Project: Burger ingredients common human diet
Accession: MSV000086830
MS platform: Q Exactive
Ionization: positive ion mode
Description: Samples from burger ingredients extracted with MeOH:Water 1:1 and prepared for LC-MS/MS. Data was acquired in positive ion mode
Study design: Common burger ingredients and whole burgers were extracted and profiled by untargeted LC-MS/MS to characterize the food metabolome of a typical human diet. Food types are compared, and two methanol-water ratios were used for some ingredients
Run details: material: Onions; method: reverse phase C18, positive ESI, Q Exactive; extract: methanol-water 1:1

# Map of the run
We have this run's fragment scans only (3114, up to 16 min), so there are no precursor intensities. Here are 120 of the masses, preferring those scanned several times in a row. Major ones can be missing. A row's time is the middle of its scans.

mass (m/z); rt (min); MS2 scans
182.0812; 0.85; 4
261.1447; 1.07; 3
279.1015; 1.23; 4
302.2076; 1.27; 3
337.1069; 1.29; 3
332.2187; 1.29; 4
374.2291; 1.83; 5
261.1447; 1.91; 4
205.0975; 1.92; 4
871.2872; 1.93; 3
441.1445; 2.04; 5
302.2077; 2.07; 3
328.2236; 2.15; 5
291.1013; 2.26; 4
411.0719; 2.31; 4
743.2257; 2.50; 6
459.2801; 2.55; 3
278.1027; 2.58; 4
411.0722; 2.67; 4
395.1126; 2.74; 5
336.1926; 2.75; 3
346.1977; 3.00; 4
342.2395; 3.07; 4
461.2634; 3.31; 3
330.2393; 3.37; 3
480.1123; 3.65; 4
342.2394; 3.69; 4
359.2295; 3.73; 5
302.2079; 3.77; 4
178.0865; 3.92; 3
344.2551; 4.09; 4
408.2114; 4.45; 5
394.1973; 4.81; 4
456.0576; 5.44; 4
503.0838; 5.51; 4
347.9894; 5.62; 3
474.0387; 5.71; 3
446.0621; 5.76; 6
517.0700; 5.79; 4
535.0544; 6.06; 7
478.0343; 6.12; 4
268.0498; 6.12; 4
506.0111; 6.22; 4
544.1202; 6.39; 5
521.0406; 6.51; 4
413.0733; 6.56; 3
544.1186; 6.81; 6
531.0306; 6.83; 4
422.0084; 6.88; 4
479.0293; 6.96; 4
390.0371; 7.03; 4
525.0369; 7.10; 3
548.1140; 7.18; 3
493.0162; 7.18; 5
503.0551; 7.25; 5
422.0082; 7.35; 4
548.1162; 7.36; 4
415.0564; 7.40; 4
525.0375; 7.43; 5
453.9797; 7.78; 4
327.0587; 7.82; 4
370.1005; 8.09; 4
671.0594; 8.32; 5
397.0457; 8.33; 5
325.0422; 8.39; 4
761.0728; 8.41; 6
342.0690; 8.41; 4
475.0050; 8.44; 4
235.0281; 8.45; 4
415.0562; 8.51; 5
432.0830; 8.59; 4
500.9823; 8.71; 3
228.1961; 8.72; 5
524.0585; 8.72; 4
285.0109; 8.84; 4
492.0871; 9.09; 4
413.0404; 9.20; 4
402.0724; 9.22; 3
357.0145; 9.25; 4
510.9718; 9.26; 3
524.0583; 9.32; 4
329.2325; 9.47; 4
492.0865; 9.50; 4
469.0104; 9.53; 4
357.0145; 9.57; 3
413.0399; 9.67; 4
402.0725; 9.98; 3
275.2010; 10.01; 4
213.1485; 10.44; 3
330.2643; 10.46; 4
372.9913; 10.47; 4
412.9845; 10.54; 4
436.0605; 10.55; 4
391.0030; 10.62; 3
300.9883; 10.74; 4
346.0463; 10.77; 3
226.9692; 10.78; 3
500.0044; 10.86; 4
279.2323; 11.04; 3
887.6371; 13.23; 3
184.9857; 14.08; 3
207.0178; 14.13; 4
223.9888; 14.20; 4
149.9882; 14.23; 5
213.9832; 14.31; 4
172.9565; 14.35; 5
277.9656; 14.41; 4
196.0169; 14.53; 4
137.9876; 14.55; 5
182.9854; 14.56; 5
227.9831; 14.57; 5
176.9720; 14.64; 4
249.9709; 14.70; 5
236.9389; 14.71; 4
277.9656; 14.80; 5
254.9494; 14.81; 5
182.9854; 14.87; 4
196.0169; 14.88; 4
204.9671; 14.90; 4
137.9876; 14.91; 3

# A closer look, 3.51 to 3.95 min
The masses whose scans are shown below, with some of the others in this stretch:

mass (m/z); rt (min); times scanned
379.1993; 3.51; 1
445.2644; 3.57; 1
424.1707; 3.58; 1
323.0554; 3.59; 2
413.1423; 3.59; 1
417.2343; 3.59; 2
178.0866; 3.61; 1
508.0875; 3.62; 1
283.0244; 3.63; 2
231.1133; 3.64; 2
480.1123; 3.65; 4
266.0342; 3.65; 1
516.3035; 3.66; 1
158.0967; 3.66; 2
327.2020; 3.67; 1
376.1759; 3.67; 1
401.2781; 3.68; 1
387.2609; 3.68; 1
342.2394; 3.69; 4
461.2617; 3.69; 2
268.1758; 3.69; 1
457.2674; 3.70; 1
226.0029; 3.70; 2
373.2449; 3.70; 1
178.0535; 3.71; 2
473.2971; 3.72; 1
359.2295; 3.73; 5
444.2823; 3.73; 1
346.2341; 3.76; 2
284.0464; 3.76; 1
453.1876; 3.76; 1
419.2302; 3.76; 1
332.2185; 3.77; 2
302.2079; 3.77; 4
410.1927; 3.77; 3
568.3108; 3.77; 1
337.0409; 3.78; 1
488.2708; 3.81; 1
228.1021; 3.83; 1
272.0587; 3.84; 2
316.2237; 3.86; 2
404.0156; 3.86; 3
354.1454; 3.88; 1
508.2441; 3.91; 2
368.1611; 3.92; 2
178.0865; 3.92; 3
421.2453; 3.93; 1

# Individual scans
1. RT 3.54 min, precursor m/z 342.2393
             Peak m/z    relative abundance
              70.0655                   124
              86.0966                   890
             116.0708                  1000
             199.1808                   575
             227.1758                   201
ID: [M+H]+ of C17H31N3O4; a weak lead is Ile-Ile-Pro, CCC(C)C(N)C(=O)NC(C(=O)N1CCCC1C(=O)O)C(C)CC or something close to it. Confidence 0.53.
Peak assignments:
  70.0655 C4H8N+
  86.0966 C5H12N+
  116.0708 C5H10NO2+
  199.1808 C11H23N2O+ (C6H9NO3 lost)
  227.1758 C12H23N2O2+ (C5H9NO2 lost)
Possible structures for C17H31N3O4 [M+H]+ (probability):
  Ile-Ile-Pro, CCC(C)C(N)C(=O)NC(C(=O)N1CCCC1C(=O)O)C(C)CC 0.25
  Ile-Leu-Pro, CCC(C)C(N)C(=O)NC(CC(C)C)C(=O)N1CCCC1C(=O)O 0.08
  Leu-Ile-Pro, CCC(C)C(NC(=O)C(N)CC(C)C)C(=O)N1CCCC1C(=O)O 0.05
  Leu-Leu-Pro, CC(C)CC(N)C(=O)NC(CC(C)C)C(=O)N1CCCC1C(=O)O 0.05
  something else 0.57

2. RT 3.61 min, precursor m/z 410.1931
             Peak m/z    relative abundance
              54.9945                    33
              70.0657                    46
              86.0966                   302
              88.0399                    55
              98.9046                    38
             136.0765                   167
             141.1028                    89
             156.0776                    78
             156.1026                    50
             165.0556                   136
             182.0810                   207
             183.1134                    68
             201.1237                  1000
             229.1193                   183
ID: [M+H]+ of C19H27N3O7; a weak lead is Asp-Ile-Tyr, CCC(C)C(NC(=O)C(N)CC(=O)O)C(=O)NC(Cc1ccc(O)cc1)C(=O)O or something close to it. Confidence 0.52. Class: Polypeptides.
Peak assignments:
  70.0657 C4H8N+
  86.0966 C5H12N+
  88.0399 C3H6NO2+
  136.0765 C8H10NO+
  141.1028 C7H13N2O+
  156.0776 C6H10N3O2+
  156.1026 C8H14NO2+
  165.0556 C9H9O3+
  182.0810 C9H12NO3+
  183.1134 C9H15N2O2+
  201.1237 C9H17N2O3+
  229.1193 C10H17N2O4+ (C9H11NO3 lost)
Possible structures for C19H27N3O7 [M+H]+ (probability):
  Asp-Ile-Tyr, CCC(C)C(NC(=O)C(N)CC(=O)O)C(=O)NC(Cc1ccc(O)cc1)C(=O)O 0.32
  Asp-Leu-Tyr, CC(C)CC(NC(=O)C(N)CC(=O)O)C(=O)NC(Cc1ccc(O)cc1)C(=O)O 0.08
  something else 0.60

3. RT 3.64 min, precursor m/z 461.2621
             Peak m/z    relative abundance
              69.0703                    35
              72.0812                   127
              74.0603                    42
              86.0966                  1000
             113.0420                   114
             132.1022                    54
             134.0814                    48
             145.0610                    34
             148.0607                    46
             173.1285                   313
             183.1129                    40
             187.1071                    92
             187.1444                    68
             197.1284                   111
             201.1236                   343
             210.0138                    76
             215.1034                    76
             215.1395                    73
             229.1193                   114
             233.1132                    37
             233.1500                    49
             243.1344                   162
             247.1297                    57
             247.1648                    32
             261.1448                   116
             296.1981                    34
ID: Ion C20H37N4O8+, likely [M+H]+ of C20H36N4O8; structure open. Confidence 0.95.
Peak assignments:
  72.0812 C4H10N+
  74.0603 C3H8NO+
  86.0966 C5H12N+
  132.1022 C6H14NO2+
  134.0814 C5H12NO3+
  148.0607 C5H10NO4+
  173.1285 C8H17N2O2+
  187.1071 C8H15N2O3+
  187.1444 C9H19N2O2+
  197.1284 C10H17N2O2+
  201.1236 C9H17N2O3+
  215.1034 C9H15N2O4+
  215.1395 C10H19N2O3+
  229.1193 C10H17N2O4+
  233.1500 C10H21N2O4+
  243.1344 C11H19N2O4+
  247.1297 C10H19N2O5+
  261.1448 C11H21N2O5+

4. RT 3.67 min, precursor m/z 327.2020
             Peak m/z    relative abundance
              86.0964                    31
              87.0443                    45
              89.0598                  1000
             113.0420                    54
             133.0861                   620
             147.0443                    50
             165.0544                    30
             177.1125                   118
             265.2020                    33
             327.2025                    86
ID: [M+H]+ of C14H30O8: heptaethylene glycol, OCCOCCOCCOCCOCCOCCOCCO. Confidence 0.95. Class: Organooxygen compounds.
Peak assignments:
  87.0443 C4H7O2+
  89.0598 C4H9O2+
  133.0861 C6H13O3+ (C8H18O5 lost)
  147.0443 C9H7O2+
  177.1125 C8H17O4+ (C6H14O4 lost)
  327.2025 C14H31O8+ precursor
Possible structures for C14H30O8 [M+H]+ (probability):
  heptaethylene glycol, OCCOCCOCCOCCOCCOCCOCCO 0.95
  something else 0.05

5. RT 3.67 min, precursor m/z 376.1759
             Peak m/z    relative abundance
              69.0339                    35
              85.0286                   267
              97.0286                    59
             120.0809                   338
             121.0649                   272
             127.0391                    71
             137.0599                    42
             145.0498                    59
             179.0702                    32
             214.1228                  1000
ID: Ion formula C20H26NO6+; adduct and structure open. Confidence 1.00.
Peak assignments:
  85.0286 C4H5O2+
  97.0286 C5H5O2+
  120.0809 C8H10N+
  121.0649 C8H9O+
  127.0391 C6H7O3+
  137.0599 C8H9O2+
  145.0498 C6H9O4+
  214.1228 C14H16NO+ (C6H10O5 lost)

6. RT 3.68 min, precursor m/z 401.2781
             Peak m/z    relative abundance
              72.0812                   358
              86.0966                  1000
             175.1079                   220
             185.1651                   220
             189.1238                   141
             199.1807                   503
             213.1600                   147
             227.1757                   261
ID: Ion C19H37N4O5+, likely [M+H]+ of C19H36N4O5; structure open. Confidence 0.96.
Peak assignments:
  72.0812 C4H10N+
  86.0966 C5H12N+
  175.1079 C7H15N2O3+
  185.1651 C10H21N2O+
  189.1238 C8H17N2O3+
  199.1807 C11H23N2O+
  213.1600 C11H21N2O2+ (C8H16N2O3 lost)
  227.1757 C12H23N2O2+ (C7H14N2O3 lost)

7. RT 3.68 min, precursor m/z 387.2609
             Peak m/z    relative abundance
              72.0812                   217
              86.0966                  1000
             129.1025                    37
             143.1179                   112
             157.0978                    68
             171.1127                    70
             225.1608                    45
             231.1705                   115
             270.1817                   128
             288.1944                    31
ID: Ion C18H35N4O5+, likely [M+H]+ of C18H34N4O5; structure open. Confidence 0.98. Class: Polypeptides.
Peak assignments:
  72.0812 C4H10N+
  86.0966 C5H12N+
  143.1179 C7H15N2O+
  157.0978 C7H13N2O2+
  171.1127 C8H15N2O2+
  225.1608 C12H21N2O2+ (C6H14N2O3 lost)
  231.1705 C11H23N2O3+ (C7H12N2O2 lost)
  270.1817 C13H24N3O3+ (C5H11NO2 lost)

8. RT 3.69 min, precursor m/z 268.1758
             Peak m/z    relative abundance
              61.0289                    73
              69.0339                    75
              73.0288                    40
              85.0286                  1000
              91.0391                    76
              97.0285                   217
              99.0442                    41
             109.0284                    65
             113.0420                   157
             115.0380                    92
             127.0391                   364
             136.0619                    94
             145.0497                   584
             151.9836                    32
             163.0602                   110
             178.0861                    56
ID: Ion C11H26NO6+, likely [M+NH4]+ of C11H22O6; structure open. Confidence 0.98. Class: Fatty Acyls.
Peak assignments:
  61.0289 C2H5O2+
  69.0339 C4H5O+
  85.0286 C4H5O2+
  91.0391 C3H7O3+ (C8H19NO3 lost)
  97.0285 C5H5O2+
  99.0442 C5H7O2+
  109.0284 C6H5O2+
  127.0391 C6H7O3+
  145.0497 C6H9O4+
Possible structures for C11H22O6 [M+NH4]+ (probability):
  pentyl glucoside, CCCCCOC1OC(CO)C(O)C(O)C1O 0.29
  2-(hydroxymethyl)-6-(3-methylbutoxy)oxane-3,4,5-triol, CC(C)CCOC1OC(CO)C(O)C(O)C1O 0.14
  2-Methylbutyl beta-glucopyranoside, CCC(C)COC1OC(CO)C(O)C(O)C1O 0.07
  2-pentanol-2-O-beta-d-glucopyranoside, CCCC(C)OC1OC(CO)C(O)C(O)C1O 0.04
  something else 0.46

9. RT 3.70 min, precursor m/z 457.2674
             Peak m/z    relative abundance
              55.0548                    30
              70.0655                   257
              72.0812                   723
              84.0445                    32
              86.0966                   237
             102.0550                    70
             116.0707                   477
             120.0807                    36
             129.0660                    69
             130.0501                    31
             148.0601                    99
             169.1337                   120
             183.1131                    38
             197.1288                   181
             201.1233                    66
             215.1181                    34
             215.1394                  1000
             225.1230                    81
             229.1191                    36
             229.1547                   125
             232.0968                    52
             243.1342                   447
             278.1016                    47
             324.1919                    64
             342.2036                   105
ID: Ion C21H37N4O7+, likely [M+H]+ of C21H36N4O7; structure open. Confidence 0.88.
Peak assignments:
  70.0655 C4H8N+
  72.0812 C4H10N+
  86.0966 C5H12N+
  102.0550 C4H8NO2+
  116.0707 C5H10NO2+
  129.0660 C5H9N2O2+
  148.0601 C5H10NO4+
  169.1337 C9H17N2O+
  197.1288 C10H17N2O2+
  201.1233 C9H17N2O3+
  215.1394 C10H19N2O3+
  225.1230 C11H17N2O3+
  229.1547 C11H21N2O3+
  232.0968 C13H14NO3+
  243.1342 C11H19N2O4+
  324.1919 C16H26N3O4+ (C5H11NO3 lost)
  342.2036 C16H28N3O5+ (C5H9NO2 lost)
Possible structures for C21H36N4O7 [M+H]+ (probability):
  CCC(C)C(NC(=O)C(N)CCC(=O)O)C(=O)NC(C(=O)N1CCCC1C(=O)O)C(C)C (in silico) 0.08
  CC(C)CC(NC(=O)C(N)CCC(=O)O)C(=O)NC(C(=O)N1CCCC1C(=O)O)C(C)C (in silico) 0.06
  something else 0.86

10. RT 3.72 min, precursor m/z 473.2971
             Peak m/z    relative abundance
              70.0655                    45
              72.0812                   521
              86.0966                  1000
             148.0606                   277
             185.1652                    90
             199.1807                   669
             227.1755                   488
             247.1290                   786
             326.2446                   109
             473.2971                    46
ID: Ion C22H41N4O7+, likely [M+H]+ of C22H40N4O7; structure open. Confidence 0.97.
Peak assignments:
  70.0655 C4H8N+
  72.0812 C4H10N+
  86.0966 C5H12N+
  148.0606 C5H10NO4+
  185.1652 C10H21N2O+
  199.1807 C11H23N2O+
  227.1755 C12H23N2O2+
  247.1290 C10H19N2O5+
  326.2446 C17H32N3O3+ (C5H9NO4 lost)
  473.2971 C22H41N4O7+ precursor

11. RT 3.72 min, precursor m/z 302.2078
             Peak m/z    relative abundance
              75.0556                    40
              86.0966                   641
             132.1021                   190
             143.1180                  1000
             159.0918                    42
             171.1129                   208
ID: Ion C14H28N3O4+, likely [M+H]+ of C14H27N3O4; structure open. Confidence 0.99.
Peak assignments:
  86.0966 C5H12N+
  132.1021 C6H14NO2+ (C8H14N2O2 lost)
  143.1180 C7H15N2O+ (C7H13NO3 lost)
  159.0918 C10H11N2+
  171.1129 C8H15N2O2+ (C6H13NO2 lost)
Possible structures for C14H27N3O4 [M+H]+ (probability):
  Gly-Ile-Ile, CCC(C)C(NC(=O)C(NC(=O)CN)C(C)CC)C(=O)O 0.17
  Gly-Leu-Ile, CCC(C)C(NC(=O)C(CC(C)C)NC(=O)CN)C(=O)O 0.05
  Gly-Ile-Leu, CCC(C)C(NC(=O)CN)C(=O)NC(CC(C)C)C(=O)O 0.04
  something else 0.74

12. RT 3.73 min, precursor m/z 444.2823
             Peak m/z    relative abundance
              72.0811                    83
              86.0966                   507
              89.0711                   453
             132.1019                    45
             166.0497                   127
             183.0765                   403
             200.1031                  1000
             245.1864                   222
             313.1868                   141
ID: Ion C20H38N5O6+, likely [M+H]+ of C20H37N5O6; structure open. Confidence 0.99.
Peak assignments:
  72.0811 C4H10N+
  86.0966 C5H12N+
  89.0711 C3H9N2O+
  132.1019 C6H14NO2+
  166.0497 C8H8NO3+
  183.0765 C8H11N2O3+
  200.1031 C8H14N3O3+
  245.1864 C12H25N2O3+ (C8H13N3O3 lost)
  313.1868 C14H25N4O4+ (C6H13NO2 lost)
Possible structures for C20H37N5O6 [M+H]+ (probability):
  CC(C)CC(NC(=O)C(CC(C)C)NC(=O)C(CCC(N)=O)NC(=O)C(C)N)C(=O)O (in silico) 0.07
  CCC(C)C(NC(=O)C(CC(C)C)NC(=O)C(CCC(N)=O)NC(=O)C(C)N)C(=O)O (in silico) 0.03
  something else 0.90

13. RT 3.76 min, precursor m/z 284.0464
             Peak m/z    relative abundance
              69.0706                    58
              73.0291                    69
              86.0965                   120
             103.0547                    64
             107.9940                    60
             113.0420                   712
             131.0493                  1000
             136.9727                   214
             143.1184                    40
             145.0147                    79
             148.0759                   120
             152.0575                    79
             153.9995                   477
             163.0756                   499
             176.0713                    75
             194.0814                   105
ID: Small ions: 103.0547 C8H7+, 73.0291 C3H5O2+. No confident formula. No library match.

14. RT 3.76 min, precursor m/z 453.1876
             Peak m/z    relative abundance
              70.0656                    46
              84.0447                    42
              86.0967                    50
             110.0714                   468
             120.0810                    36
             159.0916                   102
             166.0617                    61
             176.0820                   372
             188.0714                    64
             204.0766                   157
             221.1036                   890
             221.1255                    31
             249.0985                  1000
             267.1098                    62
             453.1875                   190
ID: Small ions: 159.0916 C10H11N2+, 110.0714 C5H8N3+. Possible markers: 110.0714 (histidine immonium). No confident formula. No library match.

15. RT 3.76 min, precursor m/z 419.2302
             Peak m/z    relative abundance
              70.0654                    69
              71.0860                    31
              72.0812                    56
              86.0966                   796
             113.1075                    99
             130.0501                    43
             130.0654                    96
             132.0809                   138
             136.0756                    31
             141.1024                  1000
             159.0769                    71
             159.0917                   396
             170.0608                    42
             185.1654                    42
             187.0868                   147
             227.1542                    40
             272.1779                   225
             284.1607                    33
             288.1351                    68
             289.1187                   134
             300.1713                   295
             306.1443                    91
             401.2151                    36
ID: Ion C21H31N4O5+, likely [M+H]+ of C21H30N4O5; structure open. Confidence 0.98.
Peak assignments:
  70.0654 C4H8N+
  72.0812 C4H10N+
  86.0966 C5H12N+
  113.1075 C6H13N2+
  130.0501 C5H8NO3+
  130.0654 C9H8N+
  132.0809 C9H10N+
  141.1024 C7H13N2O+
  159.0769 C6H11N2O3+
  159.0917 C10H11N2+
  170.0608 C11H8NO+
  185.1654 C10H21N2O+
  187.0868 C11H11N2O+
  227.1542 C15H19N2+ (C6H12N2O5 lost)
  272.1779 C18H24O2+•
  288.1351 C15H18N3O3+ (C6H13NO2 lost)
  289.1187 C15H17N2O4+ (C6H14N2O lost)
  300.1713 C17H22N3O2+ (C4H9NO3 lost)
  306.1443 C15H20N3O4+ (C6H11NO lost)
Possible structures for C21H30N4O5 [M+H]+ (probability):
  CCC(C)C(N)C(=O)NC(Cc1c[nH]c2ccccc12)C(=O)NC(C(=O)O)C(C)O 0.06
  CC(C)CC(N)C(=O)NC(Cc1c[nH]c2ccccc12)C(=O)NC(C(=O)O)C(C)O 0.05
  something else 0.89

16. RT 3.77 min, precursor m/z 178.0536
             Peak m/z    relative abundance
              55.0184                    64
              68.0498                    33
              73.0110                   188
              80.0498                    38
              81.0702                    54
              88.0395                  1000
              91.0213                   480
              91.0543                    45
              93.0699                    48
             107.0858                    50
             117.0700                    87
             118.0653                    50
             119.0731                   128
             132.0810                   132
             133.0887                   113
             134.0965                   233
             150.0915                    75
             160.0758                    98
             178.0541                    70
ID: Tentatively 2-amino-3-prop-2-enylsulfinylpropanoic acid, C=CC[S+]([O-])CC(N)C(=O)O (C6H11NO3S, [M+H]+). Confidence 0.56. Class: Carboxylic acids and derivatives.
Peak assignments:
  55.0184 C3H3O+ (C3H9NO2S lost)
  73.0110 C3H5S+ (C3H7NO3 lost)
  81.0702 C6H9+ (H3NO3S lost)
  88.0395 C3H6NO2+ (C3H6OS lost)
  91.0213 C3H7OS+ (C3H5NO2 lost)
  178.0541 C6H12NO3S+ precursor
Possible structures for C6H11NO3S [M+H]+ (probability):
  2-amino-3-prop-2-enylsulfinylpropanoic acid, C=CC[S+]([O-])CC(N)C(=O)O 0.56
  S-(1-Propenyl)-cysteine sulfoxide, CC=C[S+]([O-])CC(N)C(=O)O 0.13
  5-methyl-1-oxido-1,4-thiazinan-1-ium-3-carboxylic acid, CC1C[S+]([O-])CC(C(=O)O)N1 0.08
  something else 0.23

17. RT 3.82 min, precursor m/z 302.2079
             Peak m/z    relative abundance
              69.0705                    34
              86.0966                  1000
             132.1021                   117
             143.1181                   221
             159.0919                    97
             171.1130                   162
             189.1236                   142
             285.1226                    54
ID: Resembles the [M+H]+ spectrum of Leucylvaline (CC(C)CC(N)C(=O)NC(C(=O)O)C(C)C, m/z 231.1703); the precursor differs by +C3H5NO. Likely C14H27N3O4, observed as [M+H]+. The scaffold is a hypothesis.
Peak assignments:
  69.0705 C5H9+
  86.0966 C5H12N+
  132.1021 C6H14NO2+ (C8H14N2O2 lost)
  143.1181 C7H15N2O+ (C7H13NO3 lost)
  189.1236 C8H17N2O3+ (C6H11NO lost)

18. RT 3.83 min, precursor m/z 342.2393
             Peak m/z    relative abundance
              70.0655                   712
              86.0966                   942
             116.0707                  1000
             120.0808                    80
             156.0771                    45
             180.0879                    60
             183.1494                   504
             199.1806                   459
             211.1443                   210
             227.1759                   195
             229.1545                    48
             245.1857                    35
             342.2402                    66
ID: [M+H]+ of C17H31N3O4; a weak lead is Ile-Ile-Pro, CCC(C)C(N)C(=O)NC(C(=O)N1CCCC1C(=O)O)C(C)CC or something close to it. Confidence 0.52. Class: Carboxylic acids and derivatives.
Peak assignments:
  70.0655 C4H8N+
  86.0966 C5H12N+
  116.0707 C5H10NO2+
  120.0808 C8H10N+
  156.0771 C6H10N3O2+ (C11H22O2 lost)
  183.1494 C10H19N2O+ (C7H13NO3 lost)
  199.1806 C11H23N2O+ (C6H9NO3 lost)
  211.1443 C11H19N2O2+ (C6H13NO2 lost)
  227.1759 C12H23N2O2+ (C5H9NO2 lost)
  229.1545 C11H21N2O3+ (C6H11NO lost)
  342.2402 C17H32N3O4+ precursor
Possible structures for C17H31N3O4 [M+H]+ (probability):
  Ile-Ile-Pro, CCC(C)C(N)C(=O)NC(C(=O)N1CCCC1C(=O)O)C(C)CC 0.25
  Ile-Leu-Pro, CCC(C)C(N)C(=O)NC(CC(C)C)C(=O)N1CCCC1C(=O)O 0.08
  Leu-Ile-Pro, CCC(C)C(NC(=O)C(N)CC(C)C)C(=O)N1CCCC1C(=O)O 0.05
  Leu-Leu-Pro, CC(C)CC(N)C(=O)NC(CC(C)C)C(=O)N1CCCC1C(=O)O 0.05
  something else 0.57

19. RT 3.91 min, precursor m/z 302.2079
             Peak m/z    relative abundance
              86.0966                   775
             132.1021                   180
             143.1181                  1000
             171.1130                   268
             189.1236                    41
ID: Ion C14H28N3O4+, likely [M+H]+ of C14H27N3O4; structure open. Confidence 0.99.
Peak assignments:
  86.0966 C5H12N+
  132.1021 C6H14NO2+ (C8H14N2O2 lost)
  143.1181 C7H15N2O+ (C7H13NO3 lost)
  171.1130 C8H15N2O2+ (C6H13NO2 lost)
  189.1236 C8H17N2O3+ (C6H11NO lost)
Possible structures for C14H27N3O4 [M+H]+ (probability):
  Gly-Ile-Ile, CCC(C)C(NC(=O)C(NC(=O)CN)C(C)CC)C(=O)O 0.17
  Gly-Leu-Ile, CCC(C)C(NC(=O)C(CC(C)C)NC(=O)CN)C(=O)O 0.05
  Gly-Ile-Leu, CCC(C)C(NC(=O)CN)C(=O)NC(CC(C)C)C(=O)O 0.04
  something else 0.74

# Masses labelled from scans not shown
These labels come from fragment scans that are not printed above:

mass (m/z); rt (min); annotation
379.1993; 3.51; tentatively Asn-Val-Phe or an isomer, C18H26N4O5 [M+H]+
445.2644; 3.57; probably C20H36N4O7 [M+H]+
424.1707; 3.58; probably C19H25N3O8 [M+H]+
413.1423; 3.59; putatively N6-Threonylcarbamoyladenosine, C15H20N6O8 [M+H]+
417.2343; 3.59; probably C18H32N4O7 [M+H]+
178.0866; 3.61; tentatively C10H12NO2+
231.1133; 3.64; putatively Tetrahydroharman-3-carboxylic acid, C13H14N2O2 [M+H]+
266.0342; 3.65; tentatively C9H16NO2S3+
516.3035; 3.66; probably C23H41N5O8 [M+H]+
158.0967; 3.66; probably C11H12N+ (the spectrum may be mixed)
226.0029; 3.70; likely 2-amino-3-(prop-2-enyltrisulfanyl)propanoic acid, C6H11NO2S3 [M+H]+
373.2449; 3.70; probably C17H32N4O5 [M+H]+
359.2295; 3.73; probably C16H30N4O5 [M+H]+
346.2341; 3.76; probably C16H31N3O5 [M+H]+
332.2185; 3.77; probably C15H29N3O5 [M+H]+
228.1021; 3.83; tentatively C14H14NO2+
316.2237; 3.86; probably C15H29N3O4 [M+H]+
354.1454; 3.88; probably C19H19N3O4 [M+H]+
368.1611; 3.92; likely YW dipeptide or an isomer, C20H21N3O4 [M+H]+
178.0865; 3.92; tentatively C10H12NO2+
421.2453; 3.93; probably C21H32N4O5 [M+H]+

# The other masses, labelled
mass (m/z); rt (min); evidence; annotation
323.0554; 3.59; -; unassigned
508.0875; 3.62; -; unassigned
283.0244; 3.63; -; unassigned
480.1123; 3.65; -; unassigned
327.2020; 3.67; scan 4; heptaethylene glycol, C14H30O8 [M+H]+, usually a lab contaminant
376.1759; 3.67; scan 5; C20H26NO6+
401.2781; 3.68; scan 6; probably C19H36N4O5 [M+H]+
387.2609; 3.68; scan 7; probably C18H34N4O5 [M+H]+
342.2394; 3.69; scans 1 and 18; tentatively Ile-Ile-Pro or an isomer, C17H31N3O4 [M+H]+
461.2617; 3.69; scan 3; probably C20H36N4O8 [M+H]+
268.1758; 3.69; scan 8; probably C11H22O6 [M+NH4]+
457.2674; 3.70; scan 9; probably C21H36N4O7 [M+H]+
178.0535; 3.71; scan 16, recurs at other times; tentatively 2-amino-3-prop-2-enylsulfinylpropanoic acid, C6H11NO3S [M+H]+ (perhaps background, or a peak's tail)
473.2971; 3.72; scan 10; probably C22H40N4O7 [M+H]+
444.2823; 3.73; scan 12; probably C20H37N5O6 [M+H]+
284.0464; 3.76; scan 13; unassigned
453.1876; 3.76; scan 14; unassigned
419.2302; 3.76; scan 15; probably C21H30N4O5 [M+H]+
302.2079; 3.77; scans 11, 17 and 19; probably C14H27N3O4 [M+H]+
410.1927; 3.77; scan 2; tentatively Asp-Ile-Tyr or an isomer, C19H27N3O7 [M+H]+
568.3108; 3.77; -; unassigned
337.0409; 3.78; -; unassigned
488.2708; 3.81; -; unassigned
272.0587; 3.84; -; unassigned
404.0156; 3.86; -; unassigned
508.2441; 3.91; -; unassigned